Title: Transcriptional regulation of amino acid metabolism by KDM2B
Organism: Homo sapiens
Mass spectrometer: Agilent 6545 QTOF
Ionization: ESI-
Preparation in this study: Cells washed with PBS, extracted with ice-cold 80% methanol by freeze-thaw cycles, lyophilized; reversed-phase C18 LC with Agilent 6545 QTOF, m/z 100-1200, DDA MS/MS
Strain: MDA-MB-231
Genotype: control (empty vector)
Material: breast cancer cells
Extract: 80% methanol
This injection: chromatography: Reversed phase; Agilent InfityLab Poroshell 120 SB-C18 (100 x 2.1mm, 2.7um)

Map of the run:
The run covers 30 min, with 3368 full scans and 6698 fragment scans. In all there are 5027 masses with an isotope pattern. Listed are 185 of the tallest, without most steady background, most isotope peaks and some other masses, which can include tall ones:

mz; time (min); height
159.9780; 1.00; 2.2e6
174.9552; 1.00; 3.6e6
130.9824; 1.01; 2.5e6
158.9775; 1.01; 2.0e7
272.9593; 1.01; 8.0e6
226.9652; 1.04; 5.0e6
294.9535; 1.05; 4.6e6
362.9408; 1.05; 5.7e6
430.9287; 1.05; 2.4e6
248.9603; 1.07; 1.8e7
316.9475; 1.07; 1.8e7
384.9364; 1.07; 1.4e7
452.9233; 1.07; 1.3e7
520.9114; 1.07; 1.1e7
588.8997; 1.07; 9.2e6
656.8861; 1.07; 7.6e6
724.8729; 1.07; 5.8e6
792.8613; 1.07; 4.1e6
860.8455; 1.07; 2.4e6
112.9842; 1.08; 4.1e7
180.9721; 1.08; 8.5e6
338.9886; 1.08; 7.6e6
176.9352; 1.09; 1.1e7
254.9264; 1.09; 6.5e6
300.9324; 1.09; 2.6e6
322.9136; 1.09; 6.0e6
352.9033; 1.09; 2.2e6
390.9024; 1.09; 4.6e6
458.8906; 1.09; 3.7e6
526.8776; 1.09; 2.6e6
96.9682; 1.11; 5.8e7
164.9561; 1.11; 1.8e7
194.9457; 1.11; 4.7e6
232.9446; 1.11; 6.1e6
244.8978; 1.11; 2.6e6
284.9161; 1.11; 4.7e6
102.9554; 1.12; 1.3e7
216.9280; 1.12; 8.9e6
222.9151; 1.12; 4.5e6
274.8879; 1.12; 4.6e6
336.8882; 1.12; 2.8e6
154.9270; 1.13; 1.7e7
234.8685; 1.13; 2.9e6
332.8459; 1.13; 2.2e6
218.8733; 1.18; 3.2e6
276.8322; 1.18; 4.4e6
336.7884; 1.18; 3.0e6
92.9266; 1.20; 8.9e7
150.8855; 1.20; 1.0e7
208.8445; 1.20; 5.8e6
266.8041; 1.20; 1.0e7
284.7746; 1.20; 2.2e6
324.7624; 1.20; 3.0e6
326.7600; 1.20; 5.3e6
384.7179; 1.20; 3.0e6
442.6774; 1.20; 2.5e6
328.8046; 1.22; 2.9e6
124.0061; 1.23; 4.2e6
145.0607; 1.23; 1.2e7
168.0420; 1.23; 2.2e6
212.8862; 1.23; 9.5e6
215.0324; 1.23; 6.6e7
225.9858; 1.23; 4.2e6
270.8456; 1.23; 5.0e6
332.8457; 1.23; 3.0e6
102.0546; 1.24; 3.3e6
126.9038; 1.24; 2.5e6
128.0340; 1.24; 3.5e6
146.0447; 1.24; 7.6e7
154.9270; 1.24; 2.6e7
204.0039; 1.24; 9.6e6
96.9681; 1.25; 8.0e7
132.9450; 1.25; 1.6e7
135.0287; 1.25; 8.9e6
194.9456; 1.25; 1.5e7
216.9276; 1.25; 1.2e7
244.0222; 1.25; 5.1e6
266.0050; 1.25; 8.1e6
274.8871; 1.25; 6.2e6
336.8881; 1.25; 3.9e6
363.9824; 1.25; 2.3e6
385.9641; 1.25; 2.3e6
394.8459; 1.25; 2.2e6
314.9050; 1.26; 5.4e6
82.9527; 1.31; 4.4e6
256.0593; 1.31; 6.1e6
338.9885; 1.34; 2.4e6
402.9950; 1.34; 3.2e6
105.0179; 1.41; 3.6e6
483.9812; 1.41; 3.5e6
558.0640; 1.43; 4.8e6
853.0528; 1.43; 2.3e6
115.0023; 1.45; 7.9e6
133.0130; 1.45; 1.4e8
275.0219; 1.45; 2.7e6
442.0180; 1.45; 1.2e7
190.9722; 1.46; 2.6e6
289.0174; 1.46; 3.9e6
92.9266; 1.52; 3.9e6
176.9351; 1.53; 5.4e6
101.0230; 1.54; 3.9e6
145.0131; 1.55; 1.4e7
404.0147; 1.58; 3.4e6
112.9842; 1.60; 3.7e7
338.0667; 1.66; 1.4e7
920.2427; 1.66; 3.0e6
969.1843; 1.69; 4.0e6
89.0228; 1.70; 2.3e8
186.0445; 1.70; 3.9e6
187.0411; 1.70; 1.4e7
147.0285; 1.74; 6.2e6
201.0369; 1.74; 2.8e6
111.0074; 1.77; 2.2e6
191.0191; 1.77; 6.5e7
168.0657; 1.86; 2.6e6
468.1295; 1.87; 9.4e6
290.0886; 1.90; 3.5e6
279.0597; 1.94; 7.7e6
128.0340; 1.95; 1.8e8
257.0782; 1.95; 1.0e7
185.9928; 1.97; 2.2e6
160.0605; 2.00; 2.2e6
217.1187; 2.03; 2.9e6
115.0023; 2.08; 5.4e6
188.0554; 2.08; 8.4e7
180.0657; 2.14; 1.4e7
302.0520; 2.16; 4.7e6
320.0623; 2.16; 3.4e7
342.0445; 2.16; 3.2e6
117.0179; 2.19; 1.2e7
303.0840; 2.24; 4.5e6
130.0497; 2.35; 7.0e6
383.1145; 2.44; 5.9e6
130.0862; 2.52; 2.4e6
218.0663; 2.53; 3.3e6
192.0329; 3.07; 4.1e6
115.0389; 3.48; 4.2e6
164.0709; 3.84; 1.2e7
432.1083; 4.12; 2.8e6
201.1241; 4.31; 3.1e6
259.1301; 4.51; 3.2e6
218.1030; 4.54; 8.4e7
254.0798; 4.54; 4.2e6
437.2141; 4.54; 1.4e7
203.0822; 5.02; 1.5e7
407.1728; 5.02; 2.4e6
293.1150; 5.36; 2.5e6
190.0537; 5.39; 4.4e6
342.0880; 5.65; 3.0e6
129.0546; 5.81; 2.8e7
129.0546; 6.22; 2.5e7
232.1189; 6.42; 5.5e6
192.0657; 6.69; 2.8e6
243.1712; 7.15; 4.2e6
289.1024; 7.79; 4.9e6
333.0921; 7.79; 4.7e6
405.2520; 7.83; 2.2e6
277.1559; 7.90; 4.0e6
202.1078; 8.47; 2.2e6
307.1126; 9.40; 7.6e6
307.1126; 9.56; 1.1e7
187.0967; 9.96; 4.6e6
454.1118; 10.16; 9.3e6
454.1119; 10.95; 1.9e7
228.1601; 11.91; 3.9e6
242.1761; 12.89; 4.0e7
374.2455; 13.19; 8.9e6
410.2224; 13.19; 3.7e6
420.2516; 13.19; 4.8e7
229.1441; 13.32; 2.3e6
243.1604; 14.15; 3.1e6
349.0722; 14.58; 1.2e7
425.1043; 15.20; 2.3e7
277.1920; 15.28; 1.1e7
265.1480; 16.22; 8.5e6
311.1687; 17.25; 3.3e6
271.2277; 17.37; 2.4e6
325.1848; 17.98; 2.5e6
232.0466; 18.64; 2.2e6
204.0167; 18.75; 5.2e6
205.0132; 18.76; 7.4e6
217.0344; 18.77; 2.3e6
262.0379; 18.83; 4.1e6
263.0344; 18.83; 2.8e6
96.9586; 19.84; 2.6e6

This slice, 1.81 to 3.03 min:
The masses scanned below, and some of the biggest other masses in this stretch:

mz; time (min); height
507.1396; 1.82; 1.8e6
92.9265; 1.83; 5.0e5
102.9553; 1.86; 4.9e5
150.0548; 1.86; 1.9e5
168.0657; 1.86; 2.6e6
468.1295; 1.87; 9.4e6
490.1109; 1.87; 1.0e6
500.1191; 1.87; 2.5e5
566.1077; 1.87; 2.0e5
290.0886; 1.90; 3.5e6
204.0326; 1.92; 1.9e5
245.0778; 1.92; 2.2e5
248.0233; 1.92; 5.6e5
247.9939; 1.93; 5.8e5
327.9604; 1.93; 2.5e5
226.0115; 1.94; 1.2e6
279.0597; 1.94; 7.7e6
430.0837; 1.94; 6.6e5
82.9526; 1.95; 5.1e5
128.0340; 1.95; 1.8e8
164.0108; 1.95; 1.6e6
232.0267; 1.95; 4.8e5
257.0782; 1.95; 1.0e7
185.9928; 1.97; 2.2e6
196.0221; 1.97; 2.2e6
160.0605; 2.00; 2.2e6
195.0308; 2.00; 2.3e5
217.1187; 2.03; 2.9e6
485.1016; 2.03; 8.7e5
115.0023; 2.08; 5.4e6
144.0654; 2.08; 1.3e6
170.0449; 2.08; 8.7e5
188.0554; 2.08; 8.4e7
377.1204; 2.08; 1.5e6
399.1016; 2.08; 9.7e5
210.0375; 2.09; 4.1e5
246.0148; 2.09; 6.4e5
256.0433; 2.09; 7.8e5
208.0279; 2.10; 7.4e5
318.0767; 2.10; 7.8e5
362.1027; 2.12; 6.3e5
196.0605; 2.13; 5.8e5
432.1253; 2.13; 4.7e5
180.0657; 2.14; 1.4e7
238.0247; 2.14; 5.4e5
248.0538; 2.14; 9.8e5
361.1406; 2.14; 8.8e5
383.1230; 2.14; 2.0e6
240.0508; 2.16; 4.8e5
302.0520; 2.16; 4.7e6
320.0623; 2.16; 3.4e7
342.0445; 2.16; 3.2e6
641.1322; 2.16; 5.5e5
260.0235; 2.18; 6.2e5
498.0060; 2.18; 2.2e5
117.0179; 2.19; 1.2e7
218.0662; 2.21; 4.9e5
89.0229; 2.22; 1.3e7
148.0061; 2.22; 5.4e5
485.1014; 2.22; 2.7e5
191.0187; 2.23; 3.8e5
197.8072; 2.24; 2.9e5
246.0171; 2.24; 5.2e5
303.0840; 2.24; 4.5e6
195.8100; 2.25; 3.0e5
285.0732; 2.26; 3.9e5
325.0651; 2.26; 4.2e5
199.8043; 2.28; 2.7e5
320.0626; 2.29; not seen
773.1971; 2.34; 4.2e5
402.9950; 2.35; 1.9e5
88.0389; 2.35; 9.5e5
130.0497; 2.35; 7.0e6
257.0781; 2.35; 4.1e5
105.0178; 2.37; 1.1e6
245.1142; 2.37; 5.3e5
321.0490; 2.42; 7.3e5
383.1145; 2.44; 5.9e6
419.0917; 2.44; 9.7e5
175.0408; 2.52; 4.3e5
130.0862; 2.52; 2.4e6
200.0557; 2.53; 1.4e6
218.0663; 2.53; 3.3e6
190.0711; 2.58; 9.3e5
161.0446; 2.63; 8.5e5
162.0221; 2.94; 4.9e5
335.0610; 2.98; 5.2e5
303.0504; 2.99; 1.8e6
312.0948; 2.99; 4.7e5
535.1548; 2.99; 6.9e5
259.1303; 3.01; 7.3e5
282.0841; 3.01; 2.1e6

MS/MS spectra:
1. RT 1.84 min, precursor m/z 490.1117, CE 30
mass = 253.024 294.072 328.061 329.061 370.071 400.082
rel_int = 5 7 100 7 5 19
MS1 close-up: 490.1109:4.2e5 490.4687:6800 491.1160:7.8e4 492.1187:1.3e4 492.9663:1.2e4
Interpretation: C16H25N3NaO11S-; most likely C16H27N3O11S as [M+Na-2H]-. No structure assigned. Class: Carboxylic acids and derivatives. This ion alone may not settle the call.
Peaks:
370.071 = C13H17NNaO10-
400.082 = C14H19NNaO11- (loss of C2H6N2S)

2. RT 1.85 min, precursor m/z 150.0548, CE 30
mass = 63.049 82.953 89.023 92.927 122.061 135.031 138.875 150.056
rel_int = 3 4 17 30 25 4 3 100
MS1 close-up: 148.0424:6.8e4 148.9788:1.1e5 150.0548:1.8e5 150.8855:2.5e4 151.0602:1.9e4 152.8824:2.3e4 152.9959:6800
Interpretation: No formula scored well. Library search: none.

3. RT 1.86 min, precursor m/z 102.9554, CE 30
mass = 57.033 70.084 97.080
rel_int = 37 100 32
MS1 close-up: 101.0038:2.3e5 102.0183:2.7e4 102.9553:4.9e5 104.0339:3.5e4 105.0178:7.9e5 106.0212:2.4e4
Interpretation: Likely inorganic or metal-containing ion. A better scan would help confirm this.

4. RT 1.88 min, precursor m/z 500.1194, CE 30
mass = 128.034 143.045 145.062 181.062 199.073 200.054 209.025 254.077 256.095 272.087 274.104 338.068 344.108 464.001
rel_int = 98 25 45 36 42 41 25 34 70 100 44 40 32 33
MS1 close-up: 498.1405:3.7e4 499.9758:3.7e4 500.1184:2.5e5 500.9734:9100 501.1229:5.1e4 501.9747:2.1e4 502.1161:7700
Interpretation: No formula scored well. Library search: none.

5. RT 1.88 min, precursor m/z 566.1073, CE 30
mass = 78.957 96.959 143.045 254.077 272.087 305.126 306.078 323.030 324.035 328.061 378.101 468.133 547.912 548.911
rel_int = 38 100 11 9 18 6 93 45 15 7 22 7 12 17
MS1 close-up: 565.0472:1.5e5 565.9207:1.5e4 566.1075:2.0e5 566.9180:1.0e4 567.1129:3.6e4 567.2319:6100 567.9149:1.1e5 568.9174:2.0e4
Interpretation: No formula scored well. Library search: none.

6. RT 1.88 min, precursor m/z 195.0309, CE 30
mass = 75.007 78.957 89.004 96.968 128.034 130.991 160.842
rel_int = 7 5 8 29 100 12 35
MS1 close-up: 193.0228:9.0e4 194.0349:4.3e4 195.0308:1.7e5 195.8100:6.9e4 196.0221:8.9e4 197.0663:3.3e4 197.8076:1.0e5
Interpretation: No formula scored well. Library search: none.

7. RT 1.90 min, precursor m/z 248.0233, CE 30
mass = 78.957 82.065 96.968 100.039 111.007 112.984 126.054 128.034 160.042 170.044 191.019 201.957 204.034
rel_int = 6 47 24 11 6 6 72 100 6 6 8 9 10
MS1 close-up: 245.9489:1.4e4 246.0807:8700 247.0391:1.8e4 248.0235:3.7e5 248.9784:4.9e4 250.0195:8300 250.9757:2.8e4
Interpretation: Best ion formula, uncertain: C8H10NO6S-.
Peaks:
82.065 = C5H8N-
100.039 = C4H6NO2-
111.007 = C5H3O3-
126.054 = C6H8NO2-
128.034 = C5H6NO3-
160.042 = C6H10NO2S- (loss of C2O4)
170.044 = C7H8NO4- (loss of CH2O2S)

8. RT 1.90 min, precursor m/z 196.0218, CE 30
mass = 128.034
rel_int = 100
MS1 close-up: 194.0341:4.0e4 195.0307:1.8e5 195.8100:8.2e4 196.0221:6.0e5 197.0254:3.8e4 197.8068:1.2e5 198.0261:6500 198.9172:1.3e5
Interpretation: Likely inorganic or metal-containing ion. A better scan would help confirm this.

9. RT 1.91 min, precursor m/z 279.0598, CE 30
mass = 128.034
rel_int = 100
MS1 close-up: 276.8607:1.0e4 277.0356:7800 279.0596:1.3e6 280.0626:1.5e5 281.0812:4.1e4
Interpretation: The ion is C10H12N2NaO6-. This ion alone may not settle the call.
Peaks:
128.034 = C5H6NO3-

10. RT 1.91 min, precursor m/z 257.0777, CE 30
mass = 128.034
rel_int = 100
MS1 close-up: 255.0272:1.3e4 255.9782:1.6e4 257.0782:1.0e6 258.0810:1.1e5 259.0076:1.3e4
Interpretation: The ion is C10H13N2O6-.
Peaks:
128.034 = C5H6NO3-

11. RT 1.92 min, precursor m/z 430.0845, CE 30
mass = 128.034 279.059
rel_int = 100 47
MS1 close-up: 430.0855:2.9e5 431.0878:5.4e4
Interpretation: Candidate ion formulas, none certain: C21H15F3N3O2S- 0.64. The first would be C21H16F3N3O2S as [M-H]-. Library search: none.

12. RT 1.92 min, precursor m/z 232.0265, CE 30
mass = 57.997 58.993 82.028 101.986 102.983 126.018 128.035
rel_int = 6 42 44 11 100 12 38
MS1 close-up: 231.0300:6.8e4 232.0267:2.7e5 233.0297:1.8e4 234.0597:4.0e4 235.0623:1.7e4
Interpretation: Precursor loses C5H7NO3 to 102.983. No formula scored well. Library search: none.

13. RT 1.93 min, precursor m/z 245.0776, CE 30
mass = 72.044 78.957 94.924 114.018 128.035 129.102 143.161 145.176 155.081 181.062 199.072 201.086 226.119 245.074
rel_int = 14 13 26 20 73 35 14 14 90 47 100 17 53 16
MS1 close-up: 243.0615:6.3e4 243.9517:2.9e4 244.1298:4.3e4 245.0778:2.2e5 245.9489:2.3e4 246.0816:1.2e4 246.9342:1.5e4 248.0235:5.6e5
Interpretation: Best ion formula, uncertain: C9H13N2O6-.

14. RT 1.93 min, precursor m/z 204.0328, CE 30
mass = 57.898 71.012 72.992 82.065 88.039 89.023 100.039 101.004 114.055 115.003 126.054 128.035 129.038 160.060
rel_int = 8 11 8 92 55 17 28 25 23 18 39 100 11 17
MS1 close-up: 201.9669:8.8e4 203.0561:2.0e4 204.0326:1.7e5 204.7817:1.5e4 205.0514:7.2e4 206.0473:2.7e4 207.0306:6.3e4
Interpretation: No formula scored well. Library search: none.

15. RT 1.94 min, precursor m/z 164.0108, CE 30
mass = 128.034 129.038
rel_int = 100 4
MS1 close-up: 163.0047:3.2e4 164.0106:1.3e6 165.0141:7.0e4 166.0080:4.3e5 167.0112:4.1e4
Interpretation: Best ion formula, uncertain: C5H7ClNO3-.
Candidates for C5H7NO3 [M+Cl]-, with the chance of each:
0.13 Pyroglutamic acid, O=C1CCC(C(=O)O)N1
0.87 something else
Peaks:
128.034 = C5H6NO3- (loss of HCl)

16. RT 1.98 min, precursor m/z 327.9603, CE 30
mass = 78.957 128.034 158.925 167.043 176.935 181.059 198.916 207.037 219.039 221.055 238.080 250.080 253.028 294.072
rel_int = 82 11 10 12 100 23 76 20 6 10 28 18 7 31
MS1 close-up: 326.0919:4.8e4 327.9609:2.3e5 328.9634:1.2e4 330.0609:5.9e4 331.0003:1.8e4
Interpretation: Precursor loses C5H7NO3 to 198.916. No formula scored well. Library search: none.

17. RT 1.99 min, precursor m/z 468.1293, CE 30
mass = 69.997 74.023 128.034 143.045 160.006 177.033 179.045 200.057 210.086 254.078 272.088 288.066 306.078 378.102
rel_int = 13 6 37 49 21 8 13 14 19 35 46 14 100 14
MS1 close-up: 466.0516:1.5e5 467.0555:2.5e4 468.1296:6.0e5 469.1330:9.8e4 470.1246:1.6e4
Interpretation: Elutes with scan 1, and the two masses fit one molecule, C16H27N3O11S, as [M+Na-2H]- there and [M-H]- here. That would make the ion C16H26N3O11S-.
Peaks:
74.023 = C2H4NO2-
128.034 = C5H6NO3-
143.045 = C5H7N2O3-
160.006 = C5H6NO3S-
179.045 = C8H7N2O3-
210.086 = C9H12N3O3-
254.078 = C12H14O6-•
272.088 = C12H16O7-•
306.078 = C15H16NO4S-
378.102 = C14H20NO11- (loss of C2H6N2S)

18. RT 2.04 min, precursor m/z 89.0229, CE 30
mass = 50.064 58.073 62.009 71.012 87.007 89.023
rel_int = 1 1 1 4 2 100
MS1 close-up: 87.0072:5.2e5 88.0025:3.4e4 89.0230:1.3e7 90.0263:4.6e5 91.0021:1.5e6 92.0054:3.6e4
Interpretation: Precursor loses H2O to 71.012. No formula scored well. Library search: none.

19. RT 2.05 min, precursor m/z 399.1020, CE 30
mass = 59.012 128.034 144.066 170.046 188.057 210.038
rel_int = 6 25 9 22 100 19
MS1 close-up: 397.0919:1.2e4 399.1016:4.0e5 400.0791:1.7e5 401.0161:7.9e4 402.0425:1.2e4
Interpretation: The ion is C14H20N2NaO10-. Class: Carboxylic acids and derivatives. This ion alone may not settle the call.
Peaks:
59.012 = C2H3O2-
128.034 = C5H6NO3-
144.066 = C6H10NO3-
188.057 = C10H8N2O2-•

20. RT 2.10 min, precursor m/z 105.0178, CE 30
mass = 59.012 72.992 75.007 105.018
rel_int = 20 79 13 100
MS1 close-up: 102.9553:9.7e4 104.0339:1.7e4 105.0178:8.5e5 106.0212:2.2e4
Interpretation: Best ion formula, uncertain: C3H5O4-.
Peaks:
59.012 = C2H3O2- (loss of CH2O2)
72.992 = C2HO3- (loss of CH4O)
75.007 = C2H3O3- (loss of CH2O)
105.018 = C3H5O4- (precursor)

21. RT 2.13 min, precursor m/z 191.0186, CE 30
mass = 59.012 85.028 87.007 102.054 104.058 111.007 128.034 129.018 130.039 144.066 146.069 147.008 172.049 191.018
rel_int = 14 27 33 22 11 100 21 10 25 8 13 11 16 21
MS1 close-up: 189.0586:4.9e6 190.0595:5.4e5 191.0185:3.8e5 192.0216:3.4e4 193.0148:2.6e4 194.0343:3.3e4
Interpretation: Best ion formula, uncertain: C6H7O7-.
Peaks:
59.012 = C2H3O2-
85.028 = C4H5O2-
87.007 = C3H3O3-
111.007 = C5H3O3- (loss of CH4O4)
129.018 = C5H5O4- (loss of CH2O3)
191.018 = C6H7O7- (precursor)

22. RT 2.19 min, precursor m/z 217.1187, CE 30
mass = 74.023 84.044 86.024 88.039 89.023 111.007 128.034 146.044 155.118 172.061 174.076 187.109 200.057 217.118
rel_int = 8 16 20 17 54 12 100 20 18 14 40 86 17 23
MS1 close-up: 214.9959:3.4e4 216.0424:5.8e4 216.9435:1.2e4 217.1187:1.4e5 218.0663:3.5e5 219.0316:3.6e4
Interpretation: C9H17N2O4-; most likely C9H18N2O4 as [M-H]-. No structure assigned. Class: Carboxylic acids and derivatives.
Candidates for C9H18N2O4 [M-H]-, with the chance of each:
0.07 Serylleucine, CC(C)CC(NC(=O)C(N)CO)C(=O)O
0.03 isoleucylserine, CCC(C)C(N)C(=O)NC(CO)C(=O)O
0.90 something else
Peaks:
74.023 = C2H4NO2-
84.044 = C4H6NO-
86.024 = C3H4NO2-
88.039 = C3H6NO2-
89.023 = C3H5O3-
111.007 = C5H3O3-
128.034 = C5H6NO3- (loss of C4H11NO)
146.044 = C5H8NO4- (loss of C4H9N)
155.118 = C8H15N2O- (loss of CH2O3)
174.076 = C7H12NO4- (loss of C2H5N)
217.118 = C9H17N2O4- (precursor)

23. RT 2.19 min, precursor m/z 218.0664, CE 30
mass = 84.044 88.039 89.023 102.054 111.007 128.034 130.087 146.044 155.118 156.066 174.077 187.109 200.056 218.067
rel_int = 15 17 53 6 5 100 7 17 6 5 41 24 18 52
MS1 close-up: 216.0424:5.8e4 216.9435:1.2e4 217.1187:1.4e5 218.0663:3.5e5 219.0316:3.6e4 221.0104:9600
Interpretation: Precursor loses C5H7NO3 to 89.023. No formula scored well. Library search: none.

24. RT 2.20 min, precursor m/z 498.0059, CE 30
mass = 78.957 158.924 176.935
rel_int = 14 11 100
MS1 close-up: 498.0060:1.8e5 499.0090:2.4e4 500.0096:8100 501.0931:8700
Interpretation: Likely inorganic or metal-containing ion.

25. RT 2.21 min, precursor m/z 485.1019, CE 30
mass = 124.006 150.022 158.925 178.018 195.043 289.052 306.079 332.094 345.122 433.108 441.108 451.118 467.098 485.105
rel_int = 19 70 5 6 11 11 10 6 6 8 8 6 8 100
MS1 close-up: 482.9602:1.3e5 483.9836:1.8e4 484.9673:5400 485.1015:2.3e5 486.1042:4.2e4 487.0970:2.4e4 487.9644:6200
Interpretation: Precursor loses CO2 to 441.108. No formula scored well. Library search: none.

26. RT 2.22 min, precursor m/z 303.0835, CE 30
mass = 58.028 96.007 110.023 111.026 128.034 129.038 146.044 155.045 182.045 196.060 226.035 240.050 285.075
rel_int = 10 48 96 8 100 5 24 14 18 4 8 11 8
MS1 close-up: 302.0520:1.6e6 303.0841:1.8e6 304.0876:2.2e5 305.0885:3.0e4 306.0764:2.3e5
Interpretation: [M-H]- of C11H16N2O8; probably spaglumic acid, CC(=O)NC(CC(=O)O)C(=O)NC(CCC(=O)O)C(=O)O or a near isomer. Class: Carboxylic acids and derivatives.
Peaks:
96.007 = C4H2NO2-
110.023 = C5H4NO2-
128.034 = C5H6NO3-
146.044 = C5H8NO4-
155.045 = C6H7N2O3-
196.060 = C9H10NO4-
226.035 = C9H8NO6- (loss of C2H7NO2)

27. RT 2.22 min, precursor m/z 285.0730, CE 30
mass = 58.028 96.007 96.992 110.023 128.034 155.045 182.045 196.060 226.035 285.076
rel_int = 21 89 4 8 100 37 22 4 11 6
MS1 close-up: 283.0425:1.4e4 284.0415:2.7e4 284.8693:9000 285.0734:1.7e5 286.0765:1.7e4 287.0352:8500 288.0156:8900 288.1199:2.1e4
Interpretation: Elutes with scan 26, and the two masses fit one molecule, C11H16N2O8, as [M-H]- there and [M-H-H2O]- here. That would make the ion C11H13N2O7-.
Peaks:
96.007 = C4H2NO2-
96.992 = C4HO3-
110.023 = C5H4NO2-
128.034 = C5H6NO3-
155.045 = C6H7N2O3-
196.060 = C9H10NO4- (loss of C2H3NO3)

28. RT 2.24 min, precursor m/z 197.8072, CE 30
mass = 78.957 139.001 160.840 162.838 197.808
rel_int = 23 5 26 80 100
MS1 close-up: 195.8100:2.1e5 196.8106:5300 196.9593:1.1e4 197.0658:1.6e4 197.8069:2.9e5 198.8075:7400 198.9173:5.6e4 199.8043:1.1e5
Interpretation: Likely inorganic or metal-containing ion. A better scan would help confirm this.

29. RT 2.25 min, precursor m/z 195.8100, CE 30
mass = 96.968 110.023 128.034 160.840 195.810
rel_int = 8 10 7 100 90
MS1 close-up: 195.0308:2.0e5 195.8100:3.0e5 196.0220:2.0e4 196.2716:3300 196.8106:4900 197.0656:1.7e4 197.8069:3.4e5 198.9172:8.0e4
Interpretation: Likely inorganic or metal-containing ion.

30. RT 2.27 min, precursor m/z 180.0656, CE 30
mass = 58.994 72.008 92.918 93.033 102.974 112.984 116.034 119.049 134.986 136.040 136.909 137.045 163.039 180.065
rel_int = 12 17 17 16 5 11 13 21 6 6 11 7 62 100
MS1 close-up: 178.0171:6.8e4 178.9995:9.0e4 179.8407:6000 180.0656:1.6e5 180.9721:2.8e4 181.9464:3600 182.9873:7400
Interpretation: [M-H]- of C9H11NO3, probably Tyrosine, NC(Cc1ccc(O)cc1)C(=O)O. Class: Carboxylic acids and derivatives.
Candidates for C9H11NO3 [M-H]-, with the chance of each:
0.82 Tyrosine, NC(Cc1ccc(O)cc1)C(=O)O
0.03 2-amino-3-(6-oxocyclohexa-2,4-dien-1-yl)propanoic acid, NC(CC1C=CC=CC1=O)C(=O)O
0.15 something else
Peaks:
72.008 = C2H2NO2-
93.033 = C6H5O- (loss of C3H5NO2)
116.034 = C4H6NO3- (loss of C5H4)
119.049 = C8H7O- (loss of CH3NO2)
136.040 = C7H6NO2- (loss of C2H4O)
163.039 = C9H7O3- (loss of NH3)
180.065 = C9H10NO3- (precursor)

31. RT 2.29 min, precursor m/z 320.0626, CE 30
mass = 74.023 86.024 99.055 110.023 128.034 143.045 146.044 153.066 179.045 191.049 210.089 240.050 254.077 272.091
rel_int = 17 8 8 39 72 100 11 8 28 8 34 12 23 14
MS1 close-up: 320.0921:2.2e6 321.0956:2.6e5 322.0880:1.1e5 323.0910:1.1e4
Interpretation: C11H14NO10-; most likely C11H15NO10 as [M-H]-. No structure assigned.

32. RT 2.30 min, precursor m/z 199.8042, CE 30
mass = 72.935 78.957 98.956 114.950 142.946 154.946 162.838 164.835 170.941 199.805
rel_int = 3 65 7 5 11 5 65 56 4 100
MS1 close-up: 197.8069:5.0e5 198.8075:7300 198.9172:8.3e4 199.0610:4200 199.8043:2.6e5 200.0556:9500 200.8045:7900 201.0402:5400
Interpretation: Likely inorganic or metal-containing ion.

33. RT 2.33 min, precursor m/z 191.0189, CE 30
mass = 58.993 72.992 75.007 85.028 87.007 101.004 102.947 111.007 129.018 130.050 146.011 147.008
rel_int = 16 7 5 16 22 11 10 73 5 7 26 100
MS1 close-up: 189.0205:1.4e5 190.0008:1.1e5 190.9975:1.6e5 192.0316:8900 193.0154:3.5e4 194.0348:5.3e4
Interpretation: The ion is C6H7O7-. Much of the strong signal is not assigned to this ion.

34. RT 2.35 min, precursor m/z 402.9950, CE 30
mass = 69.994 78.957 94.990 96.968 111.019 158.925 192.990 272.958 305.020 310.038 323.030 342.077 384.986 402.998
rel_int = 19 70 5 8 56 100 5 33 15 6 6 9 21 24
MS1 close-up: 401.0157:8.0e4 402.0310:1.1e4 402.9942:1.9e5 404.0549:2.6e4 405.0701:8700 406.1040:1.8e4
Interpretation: [M-H]- of C9H14N2O12P2, probably Uridine 5'-diphosphate, O=c1ccn(C2OC(COP(=O)(O)OP(=O)(O)O)C(O)C2O)c(=O)[nH]1. Class: Pyrimidine nucleotides.
Candidates for C9H14N2O12P2 [M-H]-, with the chance of each:
0.89 Uridine 5'-diphosphate, O=c1ccn(C2OC(COP(=O)(O)OP(=O)(O)O)C(O)C2O)c(=O)[nH]1
0.11 something else
Peaks:
69.994 = C2NO2-
78.957 = O3P- metaphosphate
94.990 = CH4O3P-
96.968 = H2O4P- dihydrogen phosphate
111.019 = C4H3N2O2-
192.990 = C5H6O6P-
272.958 = C8H5NO6P2-•

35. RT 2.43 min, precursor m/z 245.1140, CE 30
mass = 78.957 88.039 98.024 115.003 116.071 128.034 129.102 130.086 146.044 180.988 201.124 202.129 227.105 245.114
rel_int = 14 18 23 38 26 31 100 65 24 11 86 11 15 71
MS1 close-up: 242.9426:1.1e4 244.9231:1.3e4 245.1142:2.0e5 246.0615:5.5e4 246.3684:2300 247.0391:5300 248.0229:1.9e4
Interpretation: Precursor loses C5H7NO3 to 116.071. No formula scored well. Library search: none.

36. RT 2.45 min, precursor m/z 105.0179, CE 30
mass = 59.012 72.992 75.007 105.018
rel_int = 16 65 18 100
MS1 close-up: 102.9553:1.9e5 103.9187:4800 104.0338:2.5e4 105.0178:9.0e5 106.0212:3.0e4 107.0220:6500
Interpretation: Best ion formula, uncertain: C3H5O4-.
Peaks:
59.012 = C2H3O2- (loss of CH2O2)
72.992 = C2HO3- (loss of CH4O)
75.007 = C2H3O3- (loss of CH2O)
105.018 = C3H5O4- (precursor)

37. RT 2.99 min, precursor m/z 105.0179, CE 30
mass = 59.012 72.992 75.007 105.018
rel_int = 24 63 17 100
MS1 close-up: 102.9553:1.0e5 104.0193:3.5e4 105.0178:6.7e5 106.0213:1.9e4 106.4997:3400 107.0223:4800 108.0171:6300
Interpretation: Best ion formula, uncertain: C3H5O4-.
Peaks:
59.012 = C2H3O2- (loss of CH2O2)
72.992 = C2HO3- (loss of CH4O)
75.007 = C2H3O3- (loss of CH2O)
105.018 = C3H5O4- (precursor)

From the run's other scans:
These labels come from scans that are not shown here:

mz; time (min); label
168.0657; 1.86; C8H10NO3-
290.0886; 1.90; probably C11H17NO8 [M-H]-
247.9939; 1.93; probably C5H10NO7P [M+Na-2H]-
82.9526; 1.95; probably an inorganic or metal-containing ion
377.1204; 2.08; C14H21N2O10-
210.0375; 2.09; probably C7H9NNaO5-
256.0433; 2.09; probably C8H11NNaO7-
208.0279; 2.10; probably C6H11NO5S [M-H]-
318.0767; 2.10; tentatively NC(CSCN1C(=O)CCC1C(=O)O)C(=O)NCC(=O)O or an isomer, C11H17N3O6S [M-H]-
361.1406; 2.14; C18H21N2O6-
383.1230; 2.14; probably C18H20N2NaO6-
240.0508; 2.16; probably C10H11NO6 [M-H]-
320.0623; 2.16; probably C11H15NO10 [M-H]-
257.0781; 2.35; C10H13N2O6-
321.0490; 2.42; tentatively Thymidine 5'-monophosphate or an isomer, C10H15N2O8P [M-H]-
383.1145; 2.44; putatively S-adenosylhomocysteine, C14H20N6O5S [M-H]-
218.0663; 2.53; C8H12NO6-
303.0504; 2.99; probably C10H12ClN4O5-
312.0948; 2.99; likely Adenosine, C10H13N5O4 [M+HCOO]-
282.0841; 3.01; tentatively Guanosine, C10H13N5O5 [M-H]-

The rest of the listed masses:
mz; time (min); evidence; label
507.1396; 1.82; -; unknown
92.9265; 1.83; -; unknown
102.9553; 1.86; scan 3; probably an inorganic or metal-containing ion
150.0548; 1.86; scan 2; unknown
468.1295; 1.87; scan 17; probably C16H27N3O11S [M-H]-
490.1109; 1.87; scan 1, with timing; probably [M+Na-2H]- of the molecule that gives 468.1295 (C16H27N3O11S)
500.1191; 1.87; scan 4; unknown
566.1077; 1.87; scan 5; unknown
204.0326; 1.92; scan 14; unknown
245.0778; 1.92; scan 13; tentatively C9H13N2O6-
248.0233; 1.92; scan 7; tentatively C8H10NO6S-
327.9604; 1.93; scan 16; unknown
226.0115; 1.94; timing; probably [M-H]- of the molecule that gives 247.9939 (C5H10NO7P)
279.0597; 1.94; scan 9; probably C10H12N2NaO6-
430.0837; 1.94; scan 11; unknown
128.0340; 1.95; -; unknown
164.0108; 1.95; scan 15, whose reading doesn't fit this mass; unknown
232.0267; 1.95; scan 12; unknown
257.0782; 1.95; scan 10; C10H13N2O6-
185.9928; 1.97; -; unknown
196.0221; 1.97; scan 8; probably an inorganic or metal-containing ion
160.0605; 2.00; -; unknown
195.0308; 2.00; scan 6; unknown
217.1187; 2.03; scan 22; probably C9H18N2O4 [M-H]-
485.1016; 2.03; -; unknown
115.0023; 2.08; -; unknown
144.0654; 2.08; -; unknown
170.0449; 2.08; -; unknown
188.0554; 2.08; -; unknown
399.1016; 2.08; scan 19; probably C14H20N2NaO10-
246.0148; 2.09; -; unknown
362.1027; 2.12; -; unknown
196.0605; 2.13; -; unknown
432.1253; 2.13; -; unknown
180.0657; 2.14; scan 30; likely Tyrosine, C9H11NO3 [M-H]-
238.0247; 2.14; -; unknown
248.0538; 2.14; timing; probably [M-H+HCOONa]- of the molecule that gives 180.0657 (likely Tyrosine)
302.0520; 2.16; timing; probably [M-H-H2O]- of the molecule that gives 320.0623 (C11H15NO10)
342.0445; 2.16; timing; probably [M+Na-2H]- of the molecule that gives 320.0623 (C11H15NO10)
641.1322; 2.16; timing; probably [2M-H]- of the molecule that gives 320.0623 (C11H15NO10)
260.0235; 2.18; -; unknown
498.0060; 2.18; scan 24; probably an inorganic or metal-containing ion
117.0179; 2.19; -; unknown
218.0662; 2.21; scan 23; unknown
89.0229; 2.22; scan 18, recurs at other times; unknown (perhaps background, or a peak's tail)
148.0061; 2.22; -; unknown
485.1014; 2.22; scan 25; unknown
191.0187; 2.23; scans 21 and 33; tentatively C6H7O7-
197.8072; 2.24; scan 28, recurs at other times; probably an inorganic or metal-containing ion (perhaps background, or a peak's tail)
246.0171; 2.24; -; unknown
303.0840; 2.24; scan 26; likely spaglumic acid or an isomer, C11H16N2O8 [M-H]-
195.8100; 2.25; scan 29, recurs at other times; probably an inorganic or metal-containing ion (perhaps background, or a peak's tail)
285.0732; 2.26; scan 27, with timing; probably [M-H-H2O]- of the molecule that gives 303.0840 (likely spaglumic acid or an isomer)
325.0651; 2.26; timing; probably [M+Na-2H]- of the molecule that gives 303.0840 (likely spaglumic acid or an isomer)
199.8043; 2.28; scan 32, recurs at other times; probably an inorganic or metal-containing ion (perhaps background, or a peak's tail)
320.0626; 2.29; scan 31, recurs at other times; probably C11H15NO10 [M-H]- (not in the survey scan, so doubtful) (perhaps background, or a peak's tail)
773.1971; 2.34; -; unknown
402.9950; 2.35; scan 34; likely Uridine 5'-diphosphate, C9H14N2O12P2 [M-H]-
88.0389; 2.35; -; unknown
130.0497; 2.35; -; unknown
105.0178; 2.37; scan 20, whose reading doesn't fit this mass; unknown
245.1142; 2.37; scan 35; unknown
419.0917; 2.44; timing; probably [M+Cl]- of the molecule that gives 383.1145 (putatively S-adenosylhomocysteine)
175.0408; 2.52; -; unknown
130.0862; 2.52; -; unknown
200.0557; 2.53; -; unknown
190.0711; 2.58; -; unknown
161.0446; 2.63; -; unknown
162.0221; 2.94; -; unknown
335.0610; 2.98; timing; probably [M-H+HCOONa]- of the molecule that gives 303.0504 (C10H12N4O5)
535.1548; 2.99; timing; probably [2M-H]- of the molecule that gives 303.0504 (C10H12N4O5)
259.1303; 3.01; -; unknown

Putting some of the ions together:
- At 1.87 min, 2 masses probably come from one molecule, C16H27N3O11S: 468.1295 [M-H]- and 490.1109 [M+Na-2H]-.
- At 1.93 min, 2 masses probably come from one molecule, C5H10NO7P: 247.9939 [M+Na-2H]- and 226.0115 [M-H]-.
- At 2.14 min, 2 masses probably come from one molecule, likely Tyrosine (C9H11NO3): 180.0657 [M-H]- and 248.0538 [M-H+HCOONa]-.
- At 2.16 min, 4 masses probably come from one molecule, C11H15NO10: 320.0623 [M-H]-, 342.0445 [M+Na-2H]-, 302.0520 [M-H-H2O]- and 641.1322 [2M-H]-.
- At 2.24 min, 3 masses probably come from one molecule, likely spaglumic acid or an isomer (C11H16N2O8): 303.0840 [M-H]-, 325.0651 [M+Na-2H]- and 285.0732 [M-H-H2O]-.
- At 2.44 min, 2 masses probably come from one molecule, putatively S-adenosylhomocysteine (C14H20N6O5S): 383.1145 [M-H]- and 419.0917 [M+Cl]-.
- At 2.99 min, 3 masses probably come from one molecule, C10H12N4O5: 303.0504 [M+Cl]-, 335.0610 [M-H+HCOONa]- and 535.1548 [2M-H]-.